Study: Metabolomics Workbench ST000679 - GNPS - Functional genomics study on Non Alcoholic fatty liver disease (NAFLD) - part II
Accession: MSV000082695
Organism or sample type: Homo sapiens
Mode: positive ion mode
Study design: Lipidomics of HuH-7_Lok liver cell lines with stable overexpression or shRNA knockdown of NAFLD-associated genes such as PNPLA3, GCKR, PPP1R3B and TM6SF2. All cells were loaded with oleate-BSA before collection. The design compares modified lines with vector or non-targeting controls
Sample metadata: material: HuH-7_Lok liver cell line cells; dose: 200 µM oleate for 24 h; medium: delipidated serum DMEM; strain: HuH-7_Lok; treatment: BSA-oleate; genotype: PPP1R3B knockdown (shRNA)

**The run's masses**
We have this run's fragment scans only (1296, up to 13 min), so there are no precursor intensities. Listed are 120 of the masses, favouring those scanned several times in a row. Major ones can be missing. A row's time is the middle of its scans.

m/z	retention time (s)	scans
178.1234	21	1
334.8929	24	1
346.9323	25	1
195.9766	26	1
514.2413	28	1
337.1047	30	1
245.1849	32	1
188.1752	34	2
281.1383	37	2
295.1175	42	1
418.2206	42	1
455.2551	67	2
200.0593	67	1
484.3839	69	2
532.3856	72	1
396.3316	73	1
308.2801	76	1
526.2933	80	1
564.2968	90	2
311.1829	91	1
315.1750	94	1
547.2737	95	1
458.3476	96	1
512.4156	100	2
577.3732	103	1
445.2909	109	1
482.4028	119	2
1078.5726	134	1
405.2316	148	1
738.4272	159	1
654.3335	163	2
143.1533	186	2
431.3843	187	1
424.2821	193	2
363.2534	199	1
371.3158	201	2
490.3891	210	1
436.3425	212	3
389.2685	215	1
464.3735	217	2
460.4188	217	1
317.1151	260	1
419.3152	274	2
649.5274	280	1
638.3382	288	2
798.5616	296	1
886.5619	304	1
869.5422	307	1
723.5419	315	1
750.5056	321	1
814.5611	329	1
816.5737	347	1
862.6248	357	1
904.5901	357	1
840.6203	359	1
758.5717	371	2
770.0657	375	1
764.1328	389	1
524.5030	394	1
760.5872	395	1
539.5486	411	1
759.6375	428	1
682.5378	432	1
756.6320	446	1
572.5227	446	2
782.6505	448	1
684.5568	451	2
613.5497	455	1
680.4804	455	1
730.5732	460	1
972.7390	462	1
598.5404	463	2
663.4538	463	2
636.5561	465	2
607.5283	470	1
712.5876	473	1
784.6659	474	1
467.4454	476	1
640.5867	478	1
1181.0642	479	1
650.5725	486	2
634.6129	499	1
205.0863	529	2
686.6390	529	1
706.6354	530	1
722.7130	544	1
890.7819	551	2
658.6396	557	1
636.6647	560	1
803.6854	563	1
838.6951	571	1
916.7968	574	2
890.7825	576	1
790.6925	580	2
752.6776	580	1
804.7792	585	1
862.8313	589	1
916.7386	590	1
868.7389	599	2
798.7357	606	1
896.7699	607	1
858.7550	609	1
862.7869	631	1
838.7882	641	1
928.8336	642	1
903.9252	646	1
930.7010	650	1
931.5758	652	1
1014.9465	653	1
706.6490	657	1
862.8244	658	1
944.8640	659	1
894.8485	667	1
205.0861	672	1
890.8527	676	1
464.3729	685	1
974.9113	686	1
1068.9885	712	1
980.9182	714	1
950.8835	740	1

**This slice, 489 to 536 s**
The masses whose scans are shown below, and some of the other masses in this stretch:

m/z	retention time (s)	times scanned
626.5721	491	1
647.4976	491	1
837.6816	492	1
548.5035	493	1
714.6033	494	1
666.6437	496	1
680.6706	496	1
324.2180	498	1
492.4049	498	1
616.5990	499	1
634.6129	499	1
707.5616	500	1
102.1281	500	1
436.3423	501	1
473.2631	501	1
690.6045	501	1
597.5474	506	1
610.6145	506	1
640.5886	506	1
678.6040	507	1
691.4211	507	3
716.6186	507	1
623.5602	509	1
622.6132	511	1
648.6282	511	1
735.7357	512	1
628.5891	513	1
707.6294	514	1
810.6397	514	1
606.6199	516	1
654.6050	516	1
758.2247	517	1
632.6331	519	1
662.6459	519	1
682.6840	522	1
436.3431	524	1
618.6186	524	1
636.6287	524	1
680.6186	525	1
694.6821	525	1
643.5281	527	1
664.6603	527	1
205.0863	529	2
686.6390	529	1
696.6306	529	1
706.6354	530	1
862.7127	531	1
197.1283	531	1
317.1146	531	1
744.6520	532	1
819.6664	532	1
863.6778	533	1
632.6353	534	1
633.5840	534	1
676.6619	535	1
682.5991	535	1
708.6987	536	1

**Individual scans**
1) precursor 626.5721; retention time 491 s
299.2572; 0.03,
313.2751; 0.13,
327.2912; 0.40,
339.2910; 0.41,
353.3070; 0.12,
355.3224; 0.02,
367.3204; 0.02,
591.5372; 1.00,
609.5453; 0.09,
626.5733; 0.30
Level 3: DG 17:0_18:1 | C38H72O5 | [M+NH4]+. Chain lengths come from the fragments; sn-positions and double-bond positions are open.
Peak assignments: 626.5733: C38H76NO5+ precursor; 609.5453: C38H73O5+; 591.5372: C38H71O4+; 353.3070: C22H41O3+; 339.2910: C21H39O3+; 327.2912: C20H39O3+; 313.2751: C19H37O3+

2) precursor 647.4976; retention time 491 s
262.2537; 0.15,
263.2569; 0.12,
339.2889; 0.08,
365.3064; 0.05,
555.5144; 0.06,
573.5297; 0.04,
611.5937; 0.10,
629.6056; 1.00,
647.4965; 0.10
Comes out with scan 1, and the two masses fit one molecule, C38H72O5, as [M+NH4]+ there and [M+K]+ here. The ion is then C38H72KO5+.

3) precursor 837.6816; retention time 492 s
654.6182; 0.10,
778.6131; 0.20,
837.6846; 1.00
[M+Na]+ of SM 42:1;O2, C47H95N2O6P. (p = 0.94).
Peak assignments: 837.6846: C47H95N2NaO6P+ precursor; 778.6131: C44H86NNaO6P+

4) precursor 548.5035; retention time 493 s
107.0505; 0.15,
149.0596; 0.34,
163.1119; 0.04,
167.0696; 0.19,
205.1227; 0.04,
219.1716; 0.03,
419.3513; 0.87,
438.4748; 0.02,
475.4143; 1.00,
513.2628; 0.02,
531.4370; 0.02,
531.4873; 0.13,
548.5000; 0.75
[M+NH4]+ of C35H62O3; probably Irganox 1076, CCCCCCCCCCCCCCCCCCOC(=O)CCc1cc(C(C)(C)C)c(O)c(C(C)(C)C)c1 or a near isomer. (p = 0.77).
Peak assignments: 548.5000: C35H66NO3+ precursor; 475.4143: C31H55O3+; 419.3513: C27H47O3+; 205.1227: C13H17O2+; 167.0696: C9H11O3+; 149.0596: C9H9O2+

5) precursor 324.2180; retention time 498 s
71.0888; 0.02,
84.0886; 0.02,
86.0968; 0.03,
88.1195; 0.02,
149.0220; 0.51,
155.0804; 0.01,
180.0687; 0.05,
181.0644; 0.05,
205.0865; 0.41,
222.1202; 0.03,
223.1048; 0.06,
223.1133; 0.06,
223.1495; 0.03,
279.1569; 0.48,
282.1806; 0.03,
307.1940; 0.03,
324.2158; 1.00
Best ion formula, uncertain: C18H30NO4+. The call may need more than this one scan.

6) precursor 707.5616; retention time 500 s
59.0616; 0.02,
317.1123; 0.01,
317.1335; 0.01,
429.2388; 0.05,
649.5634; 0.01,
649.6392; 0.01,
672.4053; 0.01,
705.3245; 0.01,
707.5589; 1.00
Best ion formula, uncertain: C44H76NaO5+. This ion alone may not settle the call.

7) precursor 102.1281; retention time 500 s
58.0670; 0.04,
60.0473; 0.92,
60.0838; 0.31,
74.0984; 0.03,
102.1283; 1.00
Best ion formula, uncertain: C6H16N+. Much of the strong signal is not assigned to this ion.

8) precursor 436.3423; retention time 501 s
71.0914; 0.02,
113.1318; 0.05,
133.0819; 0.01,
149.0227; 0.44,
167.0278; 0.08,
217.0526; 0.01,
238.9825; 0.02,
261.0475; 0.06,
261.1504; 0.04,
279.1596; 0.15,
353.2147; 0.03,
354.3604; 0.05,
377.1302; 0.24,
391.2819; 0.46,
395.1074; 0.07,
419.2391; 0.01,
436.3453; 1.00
Best ion formula, uncertain: C26H46NO4+. The call may need more than this one scan.

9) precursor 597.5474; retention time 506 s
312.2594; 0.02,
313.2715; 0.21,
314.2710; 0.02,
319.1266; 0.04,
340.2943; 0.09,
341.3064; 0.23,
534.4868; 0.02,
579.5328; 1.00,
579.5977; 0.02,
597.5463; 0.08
Best ion formula, uncertain: C37H73O5+.
Peak assignments: 597.5463: C37H73O5+ precursor; 579.5328: C37H71O4+; 341.3064: C21H41O3+

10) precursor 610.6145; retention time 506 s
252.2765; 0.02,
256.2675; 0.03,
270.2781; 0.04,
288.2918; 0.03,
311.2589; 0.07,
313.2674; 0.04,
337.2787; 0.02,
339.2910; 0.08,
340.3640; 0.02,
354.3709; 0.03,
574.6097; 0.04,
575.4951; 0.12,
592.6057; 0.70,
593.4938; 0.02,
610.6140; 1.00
A weak lead: Cer 39:0;O2, C39H79NO3, [M+H]+. A better scan would help confirm this. (p = 0.87).
Peak assignments: 610.6140: C39H80NO3+ precursor; 592.6057: C39H78NO2+; 311.2589: C19H35O3+; 270.2781: C17H36NO+

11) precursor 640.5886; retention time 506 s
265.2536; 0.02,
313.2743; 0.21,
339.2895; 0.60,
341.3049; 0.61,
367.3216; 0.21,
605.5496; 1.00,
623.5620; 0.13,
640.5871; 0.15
diacylglycerol; DG 36:1; C39H74O5; [M+NH4]+. Sum composition; the individual chains are not resolved.
Peak assignments: 640.5871: C39H78NO5+ precursor; 623.5620: C39H75O5+; 605.5496: C39H73O4+; 367.3216: C23H43O3+; 341.3049: C21H41O3+; 339.2895: C21H39O3+; 313.2743: C19H37O3+

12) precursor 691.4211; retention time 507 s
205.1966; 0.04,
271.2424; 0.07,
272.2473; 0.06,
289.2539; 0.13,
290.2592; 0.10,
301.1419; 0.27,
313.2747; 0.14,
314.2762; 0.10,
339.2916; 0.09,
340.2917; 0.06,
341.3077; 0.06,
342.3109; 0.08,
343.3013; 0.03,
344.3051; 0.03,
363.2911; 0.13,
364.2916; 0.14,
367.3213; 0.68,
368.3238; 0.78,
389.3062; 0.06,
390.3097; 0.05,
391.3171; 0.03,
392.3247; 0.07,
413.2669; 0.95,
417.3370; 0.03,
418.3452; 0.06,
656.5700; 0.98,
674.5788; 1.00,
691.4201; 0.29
Best ion formula, uncertain: C40H60NaO8+. A better scan would help confirm this.

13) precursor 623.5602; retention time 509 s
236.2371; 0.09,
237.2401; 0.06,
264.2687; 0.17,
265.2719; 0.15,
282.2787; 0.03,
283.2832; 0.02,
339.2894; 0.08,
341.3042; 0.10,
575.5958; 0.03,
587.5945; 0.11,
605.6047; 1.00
Appears at about the same time as scan 11, and the two masses fit one molecule, C39H74O5, as [M+NH4]+ there and [M+H]+ here. So this ion is probably C39H75O5+.

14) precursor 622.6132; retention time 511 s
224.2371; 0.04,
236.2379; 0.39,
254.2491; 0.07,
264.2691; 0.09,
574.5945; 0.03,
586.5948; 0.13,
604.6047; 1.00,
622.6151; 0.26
A weak lead: Cer 40:1;O2, C40H79NO3, [M+H]+. (p = 0.56).
Peak assignments: 622.6151: C40H80NO3+ precursor; 604.6047: C40H78NO2+; 586.5948: C40H76NO+; 264.2691: C18H34N+; 254.2491: C16H32NO+; 236.2379: C16H30N+

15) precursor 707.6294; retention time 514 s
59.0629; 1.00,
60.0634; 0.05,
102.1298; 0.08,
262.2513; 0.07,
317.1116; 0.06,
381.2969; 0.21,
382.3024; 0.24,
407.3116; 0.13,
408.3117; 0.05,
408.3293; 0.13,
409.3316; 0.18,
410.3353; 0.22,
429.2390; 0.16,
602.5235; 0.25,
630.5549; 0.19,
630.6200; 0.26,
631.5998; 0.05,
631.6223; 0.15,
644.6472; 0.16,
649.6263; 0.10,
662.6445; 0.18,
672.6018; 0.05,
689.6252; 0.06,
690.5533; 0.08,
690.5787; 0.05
Ion formula C43H83N2O5+; adduct and structure open. This ion alone may not settle the call.

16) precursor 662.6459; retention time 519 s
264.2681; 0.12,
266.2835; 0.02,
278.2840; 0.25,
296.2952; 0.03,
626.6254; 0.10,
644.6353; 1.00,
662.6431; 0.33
A weak lead: Cer 43:2;O2, C43H83NO3, [M+H]+. (p = 0.59).
Peak assignments: 662.6431: C43H84NO3+ precursor; 644.6353: C43H82NO2+; 626.6254: C43H80NO+; 278.2840: C19H36N+; 264.2681: C18H34N+

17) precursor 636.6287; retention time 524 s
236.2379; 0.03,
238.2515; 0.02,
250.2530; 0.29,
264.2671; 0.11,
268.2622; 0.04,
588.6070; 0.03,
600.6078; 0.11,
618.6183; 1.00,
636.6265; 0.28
A weak lead: Cer 41:1;O2, C41H81NO3, [M+H]+. (p = 0.54).
Peak assignments: 636.6265: C41H82NO3+ precursor; 618.6183: C41H80NO2+; 600.6078: C41H78NO+; 268.2622: C17H34NO+; 264.2671: C18H34N+; 250.2530: C17H32N+

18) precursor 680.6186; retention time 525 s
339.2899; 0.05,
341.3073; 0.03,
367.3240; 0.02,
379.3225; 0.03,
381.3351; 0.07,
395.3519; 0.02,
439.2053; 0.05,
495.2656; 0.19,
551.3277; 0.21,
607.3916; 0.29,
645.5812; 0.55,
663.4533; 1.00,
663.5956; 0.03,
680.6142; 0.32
Best ion formula, uncertain: C42H82NO5+. Much of the strong signal is not assigned to this ion.

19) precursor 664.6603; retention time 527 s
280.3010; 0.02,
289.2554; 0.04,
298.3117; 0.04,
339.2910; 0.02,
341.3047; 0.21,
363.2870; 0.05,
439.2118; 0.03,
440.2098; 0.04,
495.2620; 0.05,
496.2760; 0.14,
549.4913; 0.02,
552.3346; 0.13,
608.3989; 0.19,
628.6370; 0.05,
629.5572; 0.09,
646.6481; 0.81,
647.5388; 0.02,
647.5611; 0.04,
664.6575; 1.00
A weak lead: Cer 43:1;O2, C43H85NO3, [M+H]+. (p = 0.53).
Peak assignments: 664.6575: C43H86NO3+ precursor; 646.6481: C43H84NO2+; 628.6370: C43H82NO+; 341.3047: C21H41O3+; 298.3117: C19H40NO+

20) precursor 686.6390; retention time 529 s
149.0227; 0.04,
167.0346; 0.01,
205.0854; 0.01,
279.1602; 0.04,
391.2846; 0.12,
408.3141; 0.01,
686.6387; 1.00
Elutes with scan 19, and together they fit one molecule, C43H85NO3, as [M+H]+ there and [M+Na]+ here. That would make the ion C43H85NNaO3+.

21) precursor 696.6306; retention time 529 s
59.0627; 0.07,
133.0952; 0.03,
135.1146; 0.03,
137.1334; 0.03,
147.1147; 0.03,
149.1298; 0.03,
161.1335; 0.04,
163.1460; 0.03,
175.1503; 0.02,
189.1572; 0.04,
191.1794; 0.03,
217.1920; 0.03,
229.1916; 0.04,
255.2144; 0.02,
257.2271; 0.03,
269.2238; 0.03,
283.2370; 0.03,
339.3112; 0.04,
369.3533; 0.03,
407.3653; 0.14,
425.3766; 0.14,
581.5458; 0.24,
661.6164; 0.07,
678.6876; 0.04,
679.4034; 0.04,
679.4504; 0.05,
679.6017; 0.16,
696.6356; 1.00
Mass differences fit NH3 to 679.6017. By mass alone: 161.1335 C12H17+, 137.1334 C10H17+. Formula: undetermined. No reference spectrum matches.

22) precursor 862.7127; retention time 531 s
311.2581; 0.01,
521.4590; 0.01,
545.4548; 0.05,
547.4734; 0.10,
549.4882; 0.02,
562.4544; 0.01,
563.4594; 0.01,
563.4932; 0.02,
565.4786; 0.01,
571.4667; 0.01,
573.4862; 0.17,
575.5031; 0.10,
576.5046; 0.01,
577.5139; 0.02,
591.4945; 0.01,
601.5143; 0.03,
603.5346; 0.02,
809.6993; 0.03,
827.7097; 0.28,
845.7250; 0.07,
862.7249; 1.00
Ion formula C50H97NNaO8+; adduct and structure open. This ion alone may not settle the call. (p = 0.96).
Peak assignments: 601.5143: C37H70NaO4+; 591.4945: C35H68NaO5+; 577.5139: C35H70NaO4+; 573.4862: C35H66NaO4+; 547.4734: C35H63O4+; 545.4548: C33H62NaO4+

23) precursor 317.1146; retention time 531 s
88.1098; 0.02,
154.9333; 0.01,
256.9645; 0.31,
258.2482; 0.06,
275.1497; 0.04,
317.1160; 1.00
Best ion formula, uncertain: C16H22KO4+. This ion alone may not settle the call.

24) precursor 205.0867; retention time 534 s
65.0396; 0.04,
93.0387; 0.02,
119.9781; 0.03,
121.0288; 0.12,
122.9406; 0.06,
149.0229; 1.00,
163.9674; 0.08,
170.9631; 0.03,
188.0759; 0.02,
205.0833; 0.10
[M+H-H2O]+ of C12H14O4; probably Monobutyl phthalate, CCCCOC(=O)c1ccccc1C(=O)O or a near isomer. (p = 0.82). Likely class: Benzene and substituted derivatives.
Ranked candidates for C12H14O4 [M+H-H2O]+: Monobutyl phthalate, CCCCOC(=O)c1ccccc1C(=O)O (0.39); other (0.61)
Peak assignments: 149.0229: C8H5O3+; 121.0288: C7H5O2+

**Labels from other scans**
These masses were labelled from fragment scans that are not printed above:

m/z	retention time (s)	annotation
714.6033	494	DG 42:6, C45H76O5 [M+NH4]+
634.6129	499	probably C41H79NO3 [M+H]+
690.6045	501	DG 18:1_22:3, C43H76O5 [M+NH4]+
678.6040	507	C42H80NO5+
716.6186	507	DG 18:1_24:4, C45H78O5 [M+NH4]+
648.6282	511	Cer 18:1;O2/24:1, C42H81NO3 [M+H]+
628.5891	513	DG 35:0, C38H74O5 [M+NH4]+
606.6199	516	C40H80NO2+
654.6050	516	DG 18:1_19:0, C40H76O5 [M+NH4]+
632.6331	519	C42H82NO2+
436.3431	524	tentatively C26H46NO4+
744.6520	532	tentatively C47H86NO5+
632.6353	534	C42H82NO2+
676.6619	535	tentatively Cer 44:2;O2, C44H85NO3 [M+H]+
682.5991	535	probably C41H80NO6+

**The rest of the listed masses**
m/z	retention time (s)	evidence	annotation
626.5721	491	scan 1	DG 17:0_18:1, C38H72O5 [M+NH4]+
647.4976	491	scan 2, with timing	probably [M+K]+ of the molecule that gives 626.5721 (DG 17:0_18:1)
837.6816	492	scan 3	SM 42:1;O2, C47H95N2O6P [M+Na]+
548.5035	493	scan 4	likely Irganox 1076 or an isomer, C35H62O3 [M+NH4]+, usually a lab contaminant
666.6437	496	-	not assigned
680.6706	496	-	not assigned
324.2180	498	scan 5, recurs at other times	tentatively C18H30NO4+ (perhaps background, or a peak's tail)
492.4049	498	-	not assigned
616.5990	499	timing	probably [M+H-H2O]+ of the molecule that gives 634.6129 (C41H79NO3)
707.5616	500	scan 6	tentatively C44H76NaO5+
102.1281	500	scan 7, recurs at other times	tentatively C6H16N+ (the spectrum may be mixed) (perhaps background, or a peak's tail)
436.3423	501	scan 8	tentatively C26H46NO4+
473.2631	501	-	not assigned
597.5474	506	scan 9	tentatively C37H73O5+
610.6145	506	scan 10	tentatively Cer 39:0;O2, C39H79NO3 [M+H]+
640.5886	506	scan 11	DG 36:1, C39H74O5 [M+NH4]+
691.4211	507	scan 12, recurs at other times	tentatively C40H60NaO8+ (perhaps background, or a peak's tail)
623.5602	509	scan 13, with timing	probably [M+H]+ of the molecule that gives 640.5886 (DG 36:1)
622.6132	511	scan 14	tentatively Cer 40:1;O2, C40H79NO3 [M+H]+
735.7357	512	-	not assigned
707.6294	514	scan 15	probably C43H83N2O5+
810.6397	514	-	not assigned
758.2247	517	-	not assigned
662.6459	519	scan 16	tentatively Cer 43:2;O2, C43H83NO3 [M+H]+
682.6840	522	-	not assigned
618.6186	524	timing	probably [M+H-H2O]+ of the molecule that gives 636.6287 (tentatively Cer 41:1;O2)
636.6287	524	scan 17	tentatively Cer 41:1;O2, C41H81NO3 [M+H]+
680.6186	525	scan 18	tentatively C42H82NO5+ (the spectrum may be mixed)
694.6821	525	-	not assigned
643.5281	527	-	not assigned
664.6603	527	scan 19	tentatively Cer 43:1;O2, C43H85NO3 [M+H]+
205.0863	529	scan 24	likely Monobutyl phthalate or an isomer, C12H14O4 [M+H-H2O]+, usually a lab contaminant
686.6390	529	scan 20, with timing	probably [M+Na]+ of the molecule that gives 664.6603 (tentatively Cer 43:1;O2)
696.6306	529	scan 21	not assigned
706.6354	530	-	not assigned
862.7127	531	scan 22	probably C50H97NNaO8+
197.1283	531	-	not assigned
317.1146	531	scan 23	tentatively C16H22KO4+
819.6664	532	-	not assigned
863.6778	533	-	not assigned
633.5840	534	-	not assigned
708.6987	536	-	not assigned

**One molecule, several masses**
- At 491 s, 2 masses probably come from one molecule, DG 17:0_18:1 (C38H72O5): 626.5721 [M+NH4]+ and 647.4976 [M+K]+.
- At 499 s, 2 masses probably come from one molecule, C41H79NO3: 634.6129 [M+H]+ and 616.5990 [M+H-H2O]+.
- At 506 s, 2 masses probably come from one molecule, DG 36:1 (C39H74O5): 640.5886 [M+NH4]+ and 623.5602 [M+H]+.
- At 524 s, 2 masses probably come from one molecule, tentatively Cer 41:1;O2 (C41H81NO3): 636.6287 [M+H]+ and 618.6186 [M+H-H2O]+.
- At 527 s, 2 masses probably come from one molecule, tentatively Cer 43:1;O2 (C43H85NO3): 664.6603 [M+H]+ and 686.6390 [M+Na]+.